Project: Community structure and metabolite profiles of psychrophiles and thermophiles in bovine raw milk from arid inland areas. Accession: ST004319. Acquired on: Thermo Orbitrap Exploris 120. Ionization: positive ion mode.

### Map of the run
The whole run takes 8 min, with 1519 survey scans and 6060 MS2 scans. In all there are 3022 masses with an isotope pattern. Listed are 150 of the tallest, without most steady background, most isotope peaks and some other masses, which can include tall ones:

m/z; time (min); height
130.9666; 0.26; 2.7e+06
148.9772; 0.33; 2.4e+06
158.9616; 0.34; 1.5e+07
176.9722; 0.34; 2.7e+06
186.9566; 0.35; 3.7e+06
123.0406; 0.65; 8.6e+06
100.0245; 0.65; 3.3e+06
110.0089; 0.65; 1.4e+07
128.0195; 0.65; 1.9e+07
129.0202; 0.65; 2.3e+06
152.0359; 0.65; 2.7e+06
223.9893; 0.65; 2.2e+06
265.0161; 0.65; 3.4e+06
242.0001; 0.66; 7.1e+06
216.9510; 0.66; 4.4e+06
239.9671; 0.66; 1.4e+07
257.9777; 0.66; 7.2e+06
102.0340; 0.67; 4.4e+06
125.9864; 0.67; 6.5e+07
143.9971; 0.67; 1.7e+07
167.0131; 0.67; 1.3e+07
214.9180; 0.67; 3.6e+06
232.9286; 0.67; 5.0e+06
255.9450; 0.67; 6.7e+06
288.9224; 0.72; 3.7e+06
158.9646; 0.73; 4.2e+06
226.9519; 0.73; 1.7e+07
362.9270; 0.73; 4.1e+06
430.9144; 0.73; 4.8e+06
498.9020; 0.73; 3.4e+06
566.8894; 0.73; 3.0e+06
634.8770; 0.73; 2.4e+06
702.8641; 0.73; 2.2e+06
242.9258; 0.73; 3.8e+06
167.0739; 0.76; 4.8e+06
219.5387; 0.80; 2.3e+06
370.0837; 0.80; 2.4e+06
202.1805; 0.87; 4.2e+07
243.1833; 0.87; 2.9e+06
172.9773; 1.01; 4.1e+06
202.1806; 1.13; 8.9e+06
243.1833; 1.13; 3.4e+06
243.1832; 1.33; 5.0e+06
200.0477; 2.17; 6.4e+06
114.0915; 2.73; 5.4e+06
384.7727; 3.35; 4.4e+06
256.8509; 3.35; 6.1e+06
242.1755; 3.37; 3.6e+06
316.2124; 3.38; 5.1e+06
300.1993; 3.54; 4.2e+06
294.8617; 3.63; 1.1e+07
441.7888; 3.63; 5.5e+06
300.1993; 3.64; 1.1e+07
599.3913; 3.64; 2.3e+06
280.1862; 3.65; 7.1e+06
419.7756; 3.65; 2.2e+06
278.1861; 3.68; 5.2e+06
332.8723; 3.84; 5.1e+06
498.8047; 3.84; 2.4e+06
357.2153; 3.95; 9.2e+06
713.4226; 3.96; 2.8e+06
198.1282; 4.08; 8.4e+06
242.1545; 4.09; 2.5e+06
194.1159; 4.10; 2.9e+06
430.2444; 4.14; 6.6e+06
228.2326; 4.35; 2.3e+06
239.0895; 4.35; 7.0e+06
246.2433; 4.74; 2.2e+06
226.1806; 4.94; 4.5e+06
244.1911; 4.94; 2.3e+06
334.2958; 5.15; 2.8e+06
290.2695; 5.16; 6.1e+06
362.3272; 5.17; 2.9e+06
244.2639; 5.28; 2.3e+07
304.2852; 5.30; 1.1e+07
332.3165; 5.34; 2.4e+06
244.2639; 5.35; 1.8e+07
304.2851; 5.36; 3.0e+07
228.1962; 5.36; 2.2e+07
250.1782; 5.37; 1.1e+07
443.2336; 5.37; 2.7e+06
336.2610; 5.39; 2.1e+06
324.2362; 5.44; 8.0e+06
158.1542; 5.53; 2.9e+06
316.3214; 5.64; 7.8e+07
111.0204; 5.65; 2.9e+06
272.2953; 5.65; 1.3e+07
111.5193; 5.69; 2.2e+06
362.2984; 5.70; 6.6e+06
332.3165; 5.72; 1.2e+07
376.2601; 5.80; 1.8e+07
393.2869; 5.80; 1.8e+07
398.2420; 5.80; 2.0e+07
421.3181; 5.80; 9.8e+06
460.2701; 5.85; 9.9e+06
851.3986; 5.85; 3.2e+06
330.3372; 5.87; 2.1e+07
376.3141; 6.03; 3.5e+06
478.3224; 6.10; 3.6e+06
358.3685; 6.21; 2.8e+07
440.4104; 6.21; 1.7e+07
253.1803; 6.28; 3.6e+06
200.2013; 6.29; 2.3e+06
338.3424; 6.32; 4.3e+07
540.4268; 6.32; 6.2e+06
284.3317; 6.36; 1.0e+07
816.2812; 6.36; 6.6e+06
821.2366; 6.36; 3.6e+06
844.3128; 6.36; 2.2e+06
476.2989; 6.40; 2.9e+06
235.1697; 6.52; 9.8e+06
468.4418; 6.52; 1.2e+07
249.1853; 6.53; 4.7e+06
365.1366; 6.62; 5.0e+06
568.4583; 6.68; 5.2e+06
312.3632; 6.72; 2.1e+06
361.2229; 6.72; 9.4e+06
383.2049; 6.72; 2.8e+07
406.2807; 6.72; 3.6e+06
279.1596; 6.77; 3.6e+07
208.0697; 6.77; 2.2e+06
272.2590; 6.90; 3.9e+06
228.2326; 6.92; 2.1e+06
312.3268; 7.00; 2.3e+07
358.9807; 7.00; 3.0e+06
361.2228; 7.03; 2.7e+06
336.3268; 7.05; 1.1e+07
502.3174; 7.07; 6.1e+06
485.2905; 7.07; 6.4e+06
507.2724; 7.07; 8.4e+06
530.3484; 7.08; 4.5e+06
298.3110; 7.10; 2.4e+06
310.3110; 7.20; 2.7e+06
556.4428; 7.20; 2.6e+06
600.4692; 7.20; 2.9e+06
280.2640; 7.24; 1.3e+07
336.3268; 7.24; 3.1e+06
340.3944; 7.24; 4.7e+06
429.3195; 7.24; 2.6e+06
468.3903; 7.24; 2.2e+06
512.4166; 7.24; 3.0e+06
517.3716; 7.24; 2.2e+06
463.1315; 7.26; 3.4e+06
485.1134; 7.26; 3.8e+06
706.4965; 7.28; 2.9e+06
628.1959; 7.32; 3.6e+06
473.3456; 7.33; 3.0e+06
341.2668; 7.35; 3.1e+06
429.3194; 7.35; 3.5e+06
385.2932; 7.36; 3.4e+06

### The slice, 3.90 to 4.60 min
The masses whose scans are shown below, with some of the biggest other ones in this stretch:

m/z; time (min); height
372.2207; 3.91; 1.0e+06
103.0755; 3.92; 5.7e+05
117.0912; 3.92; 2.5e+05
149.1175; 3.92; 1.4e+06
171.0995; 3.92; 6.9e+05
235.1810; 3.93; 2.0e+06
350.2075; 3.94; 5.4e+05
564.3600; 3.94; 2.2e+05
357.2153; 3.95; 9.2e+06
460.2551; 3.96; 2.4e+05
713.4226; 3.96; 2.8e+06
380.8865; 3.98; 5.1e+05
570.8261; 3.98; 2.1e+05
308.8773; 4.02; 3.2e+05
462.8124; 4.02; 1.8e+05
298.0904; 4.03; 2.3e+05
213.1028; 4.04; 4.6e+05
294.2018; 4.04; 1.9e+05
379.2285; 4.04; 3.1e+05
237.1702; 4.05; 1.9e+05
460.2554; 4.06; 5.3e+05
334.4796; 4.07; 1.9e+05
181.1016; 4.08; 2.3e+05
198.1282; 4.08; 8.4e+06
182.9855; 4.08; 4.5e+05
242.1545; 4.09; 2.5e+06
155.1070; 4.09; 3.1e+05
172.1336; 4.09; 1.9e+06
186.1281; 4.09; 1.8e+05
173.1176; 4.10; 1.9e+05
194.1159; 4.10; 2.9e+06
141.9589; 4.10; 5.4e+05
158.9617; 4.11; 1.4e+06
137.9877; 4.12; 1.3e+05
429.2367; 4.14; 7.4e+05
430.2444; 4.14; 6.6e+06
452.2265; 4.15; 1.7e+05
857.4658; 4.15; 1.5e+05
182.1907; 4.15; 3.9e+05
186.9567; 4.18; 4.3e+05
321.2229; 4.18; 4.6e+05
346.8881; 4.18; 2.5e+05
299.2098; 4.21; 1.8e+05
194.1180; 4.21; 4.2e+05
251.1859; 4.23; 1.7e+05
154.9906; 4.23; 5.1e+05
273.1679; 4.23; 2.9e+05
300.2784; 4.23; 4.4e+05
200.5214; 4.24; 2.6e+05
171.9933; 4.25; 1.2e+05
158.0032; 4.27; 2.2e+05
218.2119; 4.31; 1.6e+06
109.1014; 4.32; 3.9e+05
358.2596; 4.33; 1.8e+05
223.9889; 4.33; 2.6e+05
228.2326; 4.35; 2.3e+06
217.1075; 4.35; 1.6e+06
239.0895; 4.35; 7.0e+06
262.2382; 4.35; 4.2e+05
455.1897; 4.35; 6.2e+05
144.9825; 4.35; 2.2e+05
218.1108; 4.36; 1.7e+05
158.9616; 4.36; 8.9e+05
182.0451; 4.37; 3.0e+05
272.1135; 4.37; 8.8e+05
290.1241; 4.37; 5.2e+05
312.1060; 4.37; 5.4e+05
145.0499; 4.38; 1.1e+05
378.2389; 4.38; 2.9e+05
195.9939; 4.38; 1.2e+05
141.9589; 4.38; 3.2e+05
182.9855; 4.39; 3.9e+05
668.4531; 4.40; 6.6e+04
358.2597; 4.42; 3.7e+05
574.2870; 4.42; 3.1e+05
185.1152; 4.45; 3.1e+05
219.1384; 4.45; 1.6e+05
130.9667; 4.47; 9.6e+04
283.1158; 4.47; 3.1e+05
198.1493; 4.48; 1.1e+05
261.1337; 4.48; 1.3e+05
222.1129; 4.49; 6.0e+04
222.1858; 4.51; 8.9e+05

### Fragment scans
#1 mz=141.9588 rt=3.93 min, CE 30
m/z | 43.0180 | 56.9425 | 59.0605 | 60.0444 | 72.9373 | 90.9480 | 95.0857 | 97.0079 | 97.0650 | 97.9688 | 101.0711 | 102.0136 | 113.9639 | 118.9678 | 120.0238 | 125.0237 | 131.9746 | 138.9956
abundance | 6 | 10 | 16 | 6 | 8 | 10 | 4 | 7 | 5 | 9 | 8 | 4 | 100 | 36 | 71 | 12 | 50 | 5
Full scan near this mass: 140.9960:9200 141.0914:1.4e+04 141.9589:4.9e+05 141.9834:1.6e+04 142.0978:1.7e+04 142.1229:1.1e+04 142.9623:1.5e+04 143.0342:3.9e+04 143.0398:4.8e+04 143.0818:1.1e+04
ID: Reads as inorganic or metal-containing ion.

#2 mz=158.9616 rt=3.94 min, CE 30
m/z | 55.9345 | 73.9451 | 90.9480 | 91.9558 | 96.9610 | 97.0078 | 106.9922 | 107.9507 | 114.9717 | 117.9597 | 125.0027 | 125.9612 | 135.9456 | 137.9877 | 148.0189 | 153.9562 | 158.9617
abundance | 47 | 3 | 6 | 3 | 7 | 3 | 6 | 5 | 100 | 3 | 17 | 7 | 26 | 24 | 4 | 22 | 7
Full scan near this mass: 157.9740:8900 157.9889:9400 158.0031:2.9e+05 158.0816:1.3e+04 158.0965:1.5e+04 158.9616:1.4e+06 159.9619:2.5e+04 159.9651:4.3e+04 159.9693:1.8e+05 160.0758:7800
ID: Reads as salt cluster ion.

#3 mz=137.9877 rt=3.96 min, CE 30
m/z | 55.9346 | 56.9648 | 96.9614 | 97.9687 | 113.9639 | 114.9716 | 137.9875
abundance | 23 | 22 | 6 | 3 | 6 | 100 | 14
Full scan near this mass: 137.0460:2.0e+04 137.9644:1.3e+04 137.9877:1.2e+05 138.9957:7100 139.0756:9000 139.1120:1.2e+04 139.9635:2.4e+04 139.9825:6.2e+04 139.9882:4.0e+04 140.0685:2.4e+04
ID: Reads as inorganic or metal-containing ion.

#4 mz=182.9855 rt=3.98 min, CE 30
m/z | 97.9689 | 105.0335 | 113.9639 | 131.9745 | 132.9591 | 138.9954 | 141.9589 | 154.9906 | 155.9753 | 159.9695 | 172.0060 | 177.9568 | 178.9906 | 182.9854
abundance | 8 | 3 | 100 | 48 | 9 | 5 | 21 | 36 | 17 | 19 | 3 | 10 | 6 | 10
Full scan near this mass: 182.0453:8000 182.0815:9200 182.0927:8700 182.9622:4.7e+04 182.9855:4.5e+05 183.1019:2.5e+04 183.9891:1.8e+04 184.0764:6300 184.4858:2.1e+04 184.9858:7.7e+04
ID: Reads as inorganic or metal-containing ion.

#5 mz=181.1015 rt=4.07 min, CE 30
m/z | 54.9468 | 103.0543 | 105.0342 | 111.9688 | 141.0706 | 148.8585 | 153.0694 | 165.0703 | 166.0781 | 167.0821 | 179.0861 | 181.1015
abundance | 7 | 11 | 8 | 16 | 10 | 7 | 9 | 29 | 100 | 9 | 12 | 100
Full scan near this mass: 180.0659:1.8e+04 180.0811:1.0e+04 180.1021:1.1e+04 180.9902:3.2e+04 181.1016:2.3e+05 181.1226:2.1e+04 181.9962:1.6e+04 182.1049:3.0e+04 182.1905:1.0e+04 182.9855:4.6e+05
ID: The ion is C14H13+.
Peaks: 181.1015: C14H13+ (precursor); 166.0781: C13H10+•; 165.0703: C13H9+ loss of CH4; 153.0694: C12H9+ loss of C2H4; 141.0706: C11H9+ loss of C3H4; 103.0543: C8H7+ loss of C6H6

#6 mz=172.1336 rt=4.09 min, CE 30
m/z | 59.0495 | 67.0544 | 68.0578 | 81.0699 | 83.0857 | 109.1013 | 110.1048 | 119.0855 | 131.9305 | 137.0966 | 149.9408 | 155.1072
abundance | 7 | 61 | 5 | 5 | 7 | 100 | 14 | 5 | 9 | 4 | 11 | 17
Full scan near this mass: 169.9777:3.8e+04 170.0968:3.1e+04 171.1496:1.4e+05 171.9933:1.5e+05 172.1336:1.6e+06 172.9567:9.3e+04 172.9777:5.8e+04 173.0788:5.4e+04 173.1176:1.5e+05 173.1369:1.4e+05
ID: The ion is C9H18NO2+.
Peaks: 155.1072: C9H15O2+ loss of NH3; 119.0855: C9H11+ loss of 2 H2O + NH3; 109.1013: C8H13+ loss of CH5NO2; 83.0857: C6H11+ loss of C3H7NO2; 81.0699: C6H9+ loss of C3H9NO2; 67.0544: C5H7+; 59.0495: C3H7O+

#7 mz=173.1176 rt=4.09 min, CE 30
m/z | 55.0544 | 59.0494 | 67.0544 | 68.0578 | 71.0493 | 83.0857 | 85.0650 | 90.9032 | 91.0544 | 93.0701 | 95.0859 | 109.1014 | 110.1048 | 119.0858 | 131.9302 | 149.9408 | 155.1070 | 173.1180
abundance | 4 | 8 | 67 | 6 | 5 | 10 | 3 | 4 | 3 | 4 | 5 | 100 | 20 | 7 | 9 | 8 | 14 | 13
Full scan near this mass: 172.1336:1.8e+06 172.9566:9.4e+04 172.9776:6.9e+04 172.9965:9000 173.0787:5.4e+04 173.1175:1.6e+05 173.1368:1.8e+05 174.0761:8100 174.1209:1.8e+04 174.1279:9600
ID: Ion C9H17O3+, likely [M+H]+ of C9H16O3; structure open.
Chance of each structure for C9H16O3 [M+H]+: FA 9:1+1O, O=CCCCCCCCC(=O)O: 0.14; something else: 0.86
Peaks: 173.1180: C9H17O3+ (precursor); 155.1070: C9H15O2+ loss of H2O; 119.0858: C9H11+ loss of 3 H2O; 109.1014: C8H13+ loss of CH2O2 + H2O; 95.0859: C7H11+ loss of C2H6O3; 93.0701: C7H9+; 83.0857: C6H11+ loss of C3H6O3; 71.0493: C4H7O+; 67.0544: C5H7+; 59.0494: C3H7O+

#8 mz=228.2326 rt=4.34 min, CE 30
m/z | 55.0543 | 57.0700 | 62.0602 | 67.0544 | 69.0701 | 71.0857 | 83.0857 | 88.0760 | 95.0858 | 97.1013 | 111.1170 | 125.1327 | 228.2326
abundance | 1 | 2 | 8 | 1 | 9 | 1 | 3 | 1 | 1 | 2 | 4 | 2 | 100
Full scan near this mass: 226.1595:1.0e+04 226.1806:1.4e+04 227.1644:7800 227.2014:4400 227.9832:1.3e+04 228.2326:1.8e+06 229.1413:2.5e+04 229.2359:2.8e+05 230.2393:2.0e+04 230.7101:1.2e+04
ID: Ion C14H30NO+, likely [M+H]+ of C14H29NO; structure open.
Peaks: 228.2326: C14H30NO+ (precursor); 125.1327: C9H17+; 111.1170: C8H15+; 97.1013: C7H13+; 95.0858: C7H11+; 88.0760: C4H10NO+; 83.0857: C6H11+; 71.0857: C5H11+; 69.0701: C5H9+; 67.0544: C5H7+; 62.0602: C2H8NO+; 57.0700: C4H9+; 55.0543: C4H7+

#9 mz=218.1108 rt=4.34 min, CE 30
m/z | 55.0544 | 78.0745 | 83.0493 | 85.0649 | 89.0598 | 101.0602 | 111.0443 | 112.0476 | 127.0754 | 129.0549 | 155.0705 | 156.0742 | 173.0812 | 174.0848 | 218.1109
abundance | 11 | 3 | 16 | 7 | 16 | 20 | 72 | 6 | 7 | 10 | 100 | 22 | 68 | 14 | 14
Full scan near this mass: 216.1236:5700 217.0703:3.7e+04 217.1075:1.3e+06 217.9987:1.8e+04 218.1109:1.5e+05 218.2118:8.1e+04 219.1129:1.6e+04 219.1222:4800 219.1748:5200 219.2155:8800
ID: Tentatively Lactone G (AA-DEG), O=C1CCCCC(=O)OCCOCCO1 (C10H16O5, [M+H]+). The selected precursor is its M+1 isotope peak.

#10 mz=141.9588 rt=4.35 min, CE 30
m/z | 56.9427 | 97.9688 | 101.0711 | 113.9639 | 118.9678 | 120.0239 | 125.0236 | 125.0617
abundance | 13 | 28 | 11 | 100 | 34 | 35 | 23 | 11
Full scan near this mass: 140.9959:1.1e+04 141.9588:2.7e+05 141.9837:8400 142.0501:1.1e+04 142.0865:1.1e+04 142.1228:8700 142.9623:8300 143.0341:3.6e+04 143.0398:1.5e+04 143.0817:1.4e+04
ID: Reads as inorganic or metal-containing ion.

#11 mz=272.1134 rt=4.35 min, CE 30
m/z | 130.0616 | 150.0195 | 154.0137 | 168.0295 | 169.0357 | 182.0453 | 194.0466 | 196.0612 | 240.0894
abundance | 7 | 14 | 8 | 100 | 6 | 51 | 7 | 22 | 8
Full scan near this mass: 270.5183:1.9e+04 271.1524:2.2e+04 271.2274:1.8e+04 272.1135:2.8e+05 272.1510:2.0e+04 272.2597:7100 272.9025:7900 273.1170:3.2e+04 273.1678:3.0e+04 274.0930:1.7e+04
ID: Ion C12H18NO6+, likely [M+H]+ of C12H17NO6; structure open.
Peaks: 196.0612: C9H10NO4+ loss of C3H8O2; 182.0453: C8H8NO4+ loss of C4H10O2; 168.0295: C7H6NO4+; 154.0137: C6H4NO4+

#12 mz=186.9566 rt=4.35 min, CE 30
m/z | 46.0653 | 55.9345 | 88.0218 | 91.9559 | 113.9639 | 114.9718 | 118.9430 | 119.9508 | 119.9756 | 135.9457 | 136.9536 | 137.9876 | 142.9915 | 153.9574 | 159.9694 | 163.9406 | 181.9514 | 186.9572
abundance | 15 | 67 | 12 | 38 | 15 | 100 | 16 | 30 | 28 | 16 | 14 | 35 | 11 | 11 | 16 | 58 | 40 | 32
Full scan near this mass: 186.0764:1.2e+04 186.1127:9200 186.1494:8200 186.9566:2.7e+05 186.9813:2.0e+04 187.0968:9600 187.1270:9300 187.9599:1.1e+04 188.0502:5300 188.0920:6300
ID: Reads as inorganic or metal-containing ion.

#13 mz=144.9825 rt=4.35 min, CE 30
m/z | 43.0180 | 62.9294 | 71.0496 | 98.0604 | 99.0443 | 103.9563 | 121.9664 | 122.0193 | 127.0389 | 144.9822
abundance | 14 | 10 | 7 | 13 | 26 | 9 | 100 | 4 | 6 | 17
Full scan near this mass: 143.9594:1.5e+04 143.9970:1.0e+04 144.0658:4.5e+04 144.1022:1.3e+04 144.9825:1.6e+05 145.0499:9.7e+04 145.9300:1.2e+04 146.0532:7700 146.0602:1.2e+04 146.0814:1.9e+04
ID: Reads as inorganic or metal-containing ion. This scan alone may not settle the call.

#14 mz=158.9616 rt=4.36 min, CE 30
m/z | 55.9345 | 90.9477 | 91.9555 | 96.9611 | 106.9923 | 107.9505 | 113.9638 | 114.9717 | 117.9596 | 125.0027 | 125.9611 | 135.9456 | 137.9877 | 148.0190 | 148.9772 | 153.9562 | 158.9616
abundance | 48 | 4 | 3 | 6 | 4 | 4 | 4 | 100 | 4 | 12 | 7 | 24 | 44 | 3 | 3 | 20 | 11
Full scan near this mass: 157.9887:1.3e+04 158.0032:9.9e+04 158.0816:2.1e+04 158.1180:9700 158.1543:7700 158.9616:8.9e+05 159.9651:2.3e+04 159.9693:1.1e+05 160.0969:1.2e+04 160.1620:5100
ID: Reads as salt cluster ion.

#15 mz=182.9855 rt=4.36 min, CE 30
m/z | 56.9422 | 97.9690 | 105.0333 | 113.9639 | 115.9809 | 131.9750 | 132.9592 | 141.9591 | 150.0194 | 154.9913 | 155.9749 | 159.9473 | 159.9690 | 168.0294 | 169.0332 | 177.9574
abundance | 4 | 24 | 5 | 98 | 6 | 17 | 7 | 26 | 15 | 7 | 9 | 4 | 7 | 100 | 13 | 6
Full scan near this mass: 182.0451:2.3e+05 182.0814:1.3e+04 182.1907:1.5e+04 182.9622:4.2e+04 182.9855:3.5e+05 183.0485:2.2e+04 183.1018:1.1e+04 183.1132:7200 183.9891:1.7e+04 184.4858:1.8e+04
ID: Reads as inorganic or metal-containing ion.

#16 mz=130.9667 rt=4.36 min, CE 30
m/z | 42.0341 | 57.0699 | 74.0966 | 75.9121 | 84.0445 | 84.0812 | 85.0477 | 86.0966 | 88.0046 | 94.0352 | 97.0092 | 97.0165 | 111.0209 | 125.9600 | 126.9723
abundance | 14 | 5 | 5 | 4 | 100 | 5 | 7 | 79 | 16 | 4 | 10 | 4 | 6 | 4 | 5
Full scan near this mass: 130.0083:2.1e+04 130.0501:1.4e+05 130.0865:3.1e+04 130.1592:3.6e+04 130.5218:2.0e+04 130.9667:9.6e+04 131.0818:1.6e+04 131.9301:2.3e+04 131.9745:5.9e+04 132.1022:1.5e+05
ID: Formula: undetermined. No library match.

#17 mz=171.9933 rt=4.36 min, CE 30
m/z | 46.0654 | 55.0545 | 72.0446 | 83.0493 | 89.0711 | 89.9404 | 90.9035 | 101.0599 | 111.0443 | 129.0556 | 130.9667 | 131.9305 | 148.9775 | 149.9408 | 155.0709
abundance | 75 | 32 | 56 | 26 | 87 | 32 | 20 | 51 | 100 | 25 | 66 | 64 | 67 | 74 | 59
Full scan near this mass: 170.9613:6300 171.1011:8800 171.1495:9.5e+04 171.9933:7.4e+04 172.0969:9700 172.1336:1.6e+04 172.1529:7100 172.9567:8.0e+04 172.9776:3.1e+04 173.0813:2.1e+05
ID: Reads as inorganic or metal-containing ion. This scan alone may not settle the call.

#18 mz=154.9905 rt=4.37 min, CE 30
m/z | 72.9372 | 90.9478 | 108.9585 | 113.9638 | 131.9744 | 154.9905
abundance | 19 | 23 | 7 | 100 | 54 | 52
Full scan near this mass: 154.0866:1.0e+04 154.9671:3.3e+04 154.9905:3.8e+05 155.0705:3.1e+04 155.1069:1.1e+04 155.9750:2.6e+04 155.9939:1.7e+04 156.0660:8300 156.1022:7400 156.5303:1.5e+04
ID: Reads as inorganic or metal-containing ion.

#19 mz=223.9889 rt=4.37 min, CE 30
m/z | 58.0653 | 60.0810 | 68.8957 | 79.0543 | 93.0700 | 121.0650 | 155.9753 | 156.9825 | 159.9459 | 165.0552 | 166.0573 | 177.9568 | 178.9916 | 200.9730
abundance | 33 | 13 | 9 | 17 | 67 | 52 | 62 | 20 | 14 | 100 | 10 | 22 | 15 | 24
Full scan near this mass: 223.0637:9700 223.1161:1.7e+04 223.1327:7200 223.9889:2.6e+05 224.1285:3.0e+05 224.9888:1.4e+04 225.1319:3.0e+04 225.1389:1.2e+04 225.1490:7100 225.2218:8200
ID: Formula: undetermined. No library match. The spectrum may be mixed.

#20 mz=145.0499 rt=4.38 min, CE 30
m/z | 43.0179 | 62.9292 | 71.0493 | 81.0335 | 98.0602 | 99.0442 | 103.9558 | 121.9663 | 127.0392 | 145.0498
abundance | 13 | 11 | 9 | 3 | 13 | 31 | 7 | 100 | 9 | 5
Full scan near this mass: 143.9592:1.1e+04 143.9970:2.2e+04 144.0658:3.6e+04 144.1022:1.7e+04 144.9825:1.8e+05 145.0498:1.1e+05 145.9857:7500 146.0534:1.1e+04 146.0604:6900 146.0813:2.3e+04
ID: The ion is C6H9O4+. Some main peaks are unassigned, so the spectrum may be mixed. The spectrum may be mixed.

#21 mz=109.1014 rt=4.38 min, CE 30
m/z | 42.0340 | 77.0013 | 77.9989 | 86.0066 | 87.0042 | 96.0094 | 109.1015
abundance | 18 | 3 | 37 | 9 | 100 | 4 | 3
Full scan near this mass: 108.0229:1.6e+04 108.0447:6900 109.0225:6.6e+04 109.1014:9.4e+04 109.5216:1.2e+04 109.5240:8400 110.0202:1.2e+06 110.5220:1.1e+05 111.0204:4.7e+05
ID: Tentative composition C8H13+. May be an in-source fragment. Some main peaks are unassigned, so the spectrum may be mixed. The spectrum may be mixed.

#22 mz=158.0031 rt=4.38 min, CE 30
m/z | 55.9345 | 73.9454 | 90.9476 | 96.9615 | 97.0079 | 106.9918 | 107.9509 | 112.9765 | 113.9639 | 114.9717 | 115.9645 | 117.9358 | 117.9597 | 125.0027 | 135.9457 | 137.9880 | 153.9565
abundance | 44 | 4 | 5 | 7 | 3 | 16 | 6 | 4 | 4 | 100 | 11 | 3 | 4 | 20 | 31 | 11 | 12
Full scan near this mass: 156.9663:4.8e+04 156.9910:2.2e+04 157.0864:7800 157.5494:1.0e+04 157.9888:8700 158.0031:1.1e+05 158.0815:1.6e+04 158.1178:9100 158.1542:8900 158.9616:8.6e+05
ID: Reads as inorganic or metal-containing ion.

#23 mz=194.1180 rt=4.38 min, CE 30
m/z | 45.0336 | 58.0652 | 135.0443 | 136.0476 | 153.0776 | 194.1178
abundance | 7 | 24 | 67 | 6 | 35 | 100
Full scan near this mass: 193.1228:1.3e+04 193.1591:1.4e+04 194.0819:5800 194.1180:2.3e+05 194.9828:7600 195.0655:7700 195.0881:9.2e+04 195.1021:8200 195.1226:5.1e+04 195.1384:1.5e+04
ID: Ion C11H16NO2+, likely [M+H]+ of C11H15NO2; structure open.
Chance of each structure for C11H15NO2 [M+H]+: 1,3-Benzodioxolylbutanamine, CCC(N)Cc1ccc2c(c1)OCO2: 0.09; CNC(C)Cc1cccc(C(=O)O)c1 (in silico): 0.07; 3-[[ethyl(methyl)amino]methyl]benzoic acid, CCN(C)Cc1cccc(C(=O)O)c1: 0.03; something else: 0.81
Peaks: 194.1178: C11H16NO2+ (precursor); 135.0443: C8H7O2+ loss of C3H9N; 58.0652: C3H8N+; 45.0336: C2H5O+

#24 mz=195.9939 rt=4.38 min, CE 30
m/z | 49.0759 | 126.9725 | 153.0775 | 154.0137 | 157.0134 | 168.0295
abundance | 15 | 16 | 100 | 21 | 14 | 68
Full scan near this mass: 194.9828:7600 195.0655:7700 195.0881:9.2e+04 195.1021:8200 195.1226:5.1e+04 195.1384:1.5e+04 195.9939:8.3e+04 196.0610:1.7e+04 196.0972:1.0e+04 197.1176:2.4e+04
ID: Formula: undetermined. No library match.

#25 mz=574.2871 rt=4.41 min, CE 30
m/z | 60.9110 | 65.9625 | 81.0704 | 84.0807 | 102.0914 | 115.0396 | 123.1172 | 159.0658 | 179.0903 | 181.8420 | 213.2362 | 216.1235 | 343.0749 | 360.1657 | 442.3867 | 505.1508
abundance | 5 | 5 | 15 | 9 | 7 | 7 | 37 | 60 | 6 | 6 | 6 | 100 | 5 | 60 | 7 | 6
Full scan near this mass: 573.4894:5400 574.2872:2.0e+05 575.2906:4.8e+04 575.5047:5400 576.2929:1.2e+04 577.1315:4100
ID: Tentative composition C27H44NO12+.
Peaks: 360.1657: C16H26NO8+; 216.1235: C10H18NO4+; 159.0658: C7H11O4+; 123.1172: C9H15+; 115.0396: C5H7O3+; 102.0914: C5H12NO+; 84.0807: C5H10N+; 81.0704: C6H9+

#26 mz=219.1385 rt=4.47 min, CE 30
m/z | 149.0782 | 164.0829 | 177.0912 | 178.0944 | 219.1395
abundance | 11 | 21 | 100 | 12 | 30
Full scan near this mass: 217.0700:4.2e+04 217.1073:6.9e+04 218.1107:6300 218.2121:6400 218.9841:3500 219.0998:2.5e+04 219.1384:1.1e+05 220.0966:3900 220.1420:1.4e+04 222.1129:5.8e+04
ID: The ion is C14H19O2+.
Peaks: 219.1395: C14H19O2+ (precursor); 177.0912: C11H13O2+ loss of C3H6; 164.0829: C10H12O2+•

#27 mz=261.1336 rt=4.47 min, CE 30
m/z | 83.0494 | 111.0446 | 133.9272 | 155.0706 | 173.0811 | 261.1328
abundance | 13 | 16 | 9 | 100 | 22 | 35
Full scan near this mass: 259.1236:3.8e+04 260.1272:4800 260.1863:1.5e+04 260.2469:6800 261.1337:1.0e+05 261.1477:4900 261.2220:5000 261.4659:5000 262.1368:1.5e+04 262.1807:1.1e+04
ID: Tentative composition C12H21O6+.
Peaks: 261.1328: C12H21O6+ (precursor); 173.0811: C8H13O4+ loss of C4H8O2; 155.0706: C8H11O3+; 111.0446: C6H7O2+; 83.0494: C5H7O+

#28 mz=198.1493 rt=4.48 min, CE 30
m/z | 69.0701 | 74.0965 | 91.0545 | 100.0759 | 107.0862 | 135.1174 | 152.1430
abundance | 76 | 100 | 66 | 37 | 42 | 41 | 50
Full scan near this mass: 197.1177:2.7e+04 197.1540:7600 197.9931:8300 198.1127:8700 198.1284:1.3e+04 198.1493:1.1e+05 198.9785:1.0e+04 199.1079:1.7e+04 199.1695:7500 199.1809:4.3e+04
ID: The ion is C11H20NO2+.
Peaks: 152.1430: C10H18N+ loss of CH2O2; 135.1174: C10H15+ loss of CH5NO2; 107.0862: C8H11+ loss of C3H9NO2; 100.0759: C5H10NO+ loss of C6H10O; 91.0545: C7H7+; 74.0965: C4H12N+; 69.0701: C5H9+

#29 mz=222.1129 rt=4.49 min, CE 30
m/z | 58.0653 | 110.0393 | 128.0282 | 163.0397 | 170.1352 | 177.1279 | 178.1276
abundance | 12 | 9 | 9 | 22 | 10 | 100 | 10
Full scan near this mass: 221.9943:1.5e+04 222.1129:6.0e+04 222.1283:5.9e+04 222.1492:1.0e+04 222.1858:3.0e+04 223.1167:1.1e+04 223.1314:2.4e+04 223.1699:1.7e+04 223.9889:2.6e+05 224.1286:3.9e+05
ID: The ion is C12H16NO3+. This scan alone may not settle the call. The spectrum may be mixed.

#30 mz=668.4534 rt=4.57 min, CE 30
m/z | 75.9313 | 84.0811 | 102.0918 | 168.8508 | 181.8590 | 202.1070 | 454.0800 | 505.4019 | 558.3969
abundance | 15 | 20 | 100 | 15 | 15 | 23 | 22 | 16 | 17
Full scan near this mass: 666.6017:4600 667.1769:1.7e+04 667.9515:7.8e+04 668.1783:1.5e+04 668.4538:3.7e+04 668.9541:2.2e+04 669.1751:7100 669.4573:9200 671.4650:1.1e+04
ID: By mass alone: 102.0918 C5H12NO+, 84.0811 C5H10N+. Possible markers: 84.0811 (lysine or pipecolate immonium). Formula: undetermined. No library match. The spectrum may be mixed.

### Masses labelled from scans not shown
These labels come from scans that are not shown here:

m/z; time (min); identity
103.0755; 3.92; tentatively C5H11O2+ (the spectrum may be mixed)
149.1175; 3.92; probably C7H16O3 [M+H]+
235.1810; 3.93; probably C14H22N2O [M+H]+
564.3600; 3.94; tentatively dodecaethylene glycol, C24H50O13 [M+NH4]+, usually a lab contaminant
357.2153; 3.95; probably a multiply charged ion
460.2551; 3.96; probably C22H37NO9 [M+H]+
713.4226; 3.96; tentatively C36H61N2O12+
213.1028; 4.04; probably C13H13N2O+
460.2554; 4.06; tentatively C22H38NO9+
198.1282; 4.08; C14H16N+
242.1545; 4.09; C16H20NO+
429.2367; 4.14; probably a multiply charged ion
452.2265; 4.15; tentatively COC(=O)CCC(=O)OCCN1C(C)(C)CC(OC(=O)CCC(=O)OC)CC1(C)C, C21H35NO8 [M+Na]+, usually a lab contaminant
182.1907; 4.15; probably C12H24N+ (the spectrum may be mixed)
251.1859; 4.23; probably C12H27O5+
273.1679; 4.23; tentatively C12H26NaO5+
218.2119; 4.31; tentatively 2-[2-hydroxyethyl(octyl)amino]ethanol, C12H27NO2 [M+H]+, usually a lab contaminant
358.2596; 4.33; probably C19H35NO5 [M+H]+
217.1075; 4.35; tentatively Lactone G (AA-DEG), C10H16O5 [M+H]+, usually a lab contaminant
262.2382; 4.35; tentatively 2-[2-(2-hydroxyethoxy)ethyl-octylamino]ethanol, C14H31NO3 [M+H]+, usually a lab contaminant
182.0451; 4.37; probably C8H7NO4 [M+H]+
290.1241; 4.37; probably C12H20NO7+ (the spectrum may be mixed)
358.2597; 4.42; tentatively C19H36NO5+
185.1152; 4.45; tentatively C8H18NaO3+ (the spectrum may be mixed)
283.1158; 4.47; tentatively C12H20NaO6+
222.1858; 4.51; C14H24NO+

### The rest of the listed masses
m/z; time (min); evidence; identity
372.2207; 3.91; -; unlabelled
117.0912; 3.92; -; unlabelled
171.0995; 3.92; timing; probably [M+Na]+ of the molecule that gives 149.1175 (C7H16O3)
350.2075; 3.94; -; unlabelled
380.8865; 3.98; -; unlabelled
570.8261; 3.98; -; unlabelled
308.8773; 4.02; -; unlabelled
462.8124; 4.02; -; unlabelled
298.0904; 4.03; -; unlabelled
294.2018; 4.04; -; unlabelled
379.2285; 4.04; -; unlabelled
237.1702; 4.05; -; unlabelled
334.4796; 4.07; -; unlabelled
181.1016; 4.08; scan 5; C14H13+
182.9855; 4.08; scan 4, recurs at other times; probably an inorganic or metal-containing ion (perhaps background, or a peak's tail)
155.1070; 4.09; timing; probably [M+H-NH3]+ of the molecule that gives 172.1336 (C9H17NO2)
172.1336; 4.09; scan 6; C9H18NO2+, which with 194.1159 and 155.1070 fits [M+H]+ of C9H17NO2
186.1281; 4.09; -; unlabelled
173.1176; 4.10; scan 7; probably C9H16O3 [M+H]+
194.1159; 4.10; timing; probably [M+Na]+ of the molecule that gives 172.1336 (C9H17NO2)
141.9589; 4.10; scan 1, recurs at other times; probably an inorganic or metal-containing ion (perhaps background, or a peak's tail)
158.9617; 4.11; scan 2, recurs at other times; probably a salt cluster ion (perhaps background, or a peak's tail)
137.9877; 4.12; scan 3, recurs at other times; probably an inorganic or metal-containing ion (perhaps background, or a peak's tail)
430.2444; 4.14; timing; probably [M+H]+ of the molecule that gives 452.2265 (C21H35NO8), usually a lab contaminant
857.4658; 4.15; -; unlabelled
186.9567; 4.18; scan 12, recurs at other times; probably an inorganic or metal-containing ion (perhaps background, or a peak's tail)
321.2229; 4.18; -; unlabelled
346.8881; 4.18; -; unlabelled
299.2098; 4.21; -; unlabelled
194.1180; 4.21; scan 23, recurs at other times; probably C11H15NO2 [M+H]+ (perhaps background, or a peak's tail)
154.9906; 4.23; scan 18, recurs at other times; probably an inorganic or metal-containing ion (perhaps background, or a peak's tail)
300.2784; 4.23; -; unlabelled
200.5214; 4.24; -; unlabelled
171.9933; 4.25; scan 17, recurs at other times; probably an inorganic or metal-containing ion (perhaps background, or a peak's tail)
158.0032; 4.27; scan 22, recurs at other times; probably an inorganic or metal-containing ion (perhaps background, or a peak's tail)
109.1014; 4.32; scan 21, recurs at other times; tentatively C8H13+ (the spectrum may be mixed) (perhaps background, or a peak's tail)
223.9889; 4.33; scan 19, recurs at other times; unlabelled (perhaps background, or a peak's tail)
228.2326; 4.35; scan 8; probably C14H29NO [M+H]+
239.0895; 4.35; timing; probably [M+Na]+ of the molecule that gives 217.1075 (tentatively Lactone G (AA-DEG)), usually a lab contaminant
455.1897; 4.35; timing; probably [2M+Na]+ of the molecule that gives 217.1075 (tentatively Lactone G (AA-DEG)), usually a lab contaminant
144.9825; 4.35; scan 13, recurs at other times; probably an inorganic or metal-containing ion (perhaps background, or a peak's tail)
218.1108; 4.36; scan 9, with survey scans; probably an isotope peak of 217.1075
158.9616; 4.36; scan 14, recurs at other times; probably a salt cluster ion (perhaps background, or a peak's tail)
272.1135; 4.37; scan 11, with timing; probably [M+H-H2O]+ of the molecule that gives 290.1241 (C12H19NO7)
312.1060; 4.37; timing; probably [M+Na]+ of the molecule that gives 290.1241 (C12H19NO7)
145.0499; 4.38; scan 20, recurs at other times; probably C6H9O4+ (the spectrum may be mixed) (perhaps background, or a peak's tail)
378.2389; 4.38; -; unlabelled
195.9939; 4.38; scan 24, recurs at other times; unlabelled (perhaps background, or a peak's tail)
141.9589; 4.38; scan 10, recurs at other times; probably an inorganic or metal-containing ion (perhaps background, or a peak's tail)
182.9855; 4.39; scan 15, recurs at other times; probably an inorganic or metal-containing ion (perhaps background, or a peak's tail)
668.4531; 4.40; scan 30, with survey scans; probably an isotope peak of 667.9514
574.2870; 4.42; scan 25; tentatively C27H44NO12+
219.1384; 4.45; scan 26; C14H19O2+
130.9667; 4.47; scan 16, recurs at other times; unlabelled (perhaps background, or a peak's tail)
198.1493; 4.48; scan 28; C11H20NO2+
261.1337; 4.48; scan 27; tentatively C12H21O6+
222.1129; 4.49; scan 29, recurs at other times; probably C12H16NO3+ (the spectrum may be mixed) (perhaps background, or a peak's tail)

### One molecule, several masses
- At 3.92 min, 2 masses probably come from one molecule, C7H16O3: 149.1175 [M+H]+ and 171.0995 [M+Na]+.
- At 4.09 min, 3 masses probably come from one molecule, C9H17NO2: 172.1336 [M+H]+, 194.1159 [M+Na]+ and 155.1070 [M+H-NH3]+.
- At 4.15 min, 2 masses probably come from one molecule, tentatively COC(=O)CCC(=O)OCCN1C(C)(C)CC(OC(=O)CCC(=O)OC)CC1(C)C (C21H35NO8), usually a lab contaminant: 452.2265 [M+Na]+ and 430.2444 [M+H]+.
- At 4.35 min, 3 masses probably come from one molecule, tentatively Lactone G (AA-DEG) (C10H16O5), usually a lab contaminant: 217.1075 [M+H]+, 239.0895 [M+Na]+ and 455.1897 [2M+Na]+.
- At 4.37 min, 3 masses probably come from one molecule, C12H19NO7: 290.1241 [M+H]+, 312.1060 [M+Na]+ and 272.1135 [M+H-H2O]+.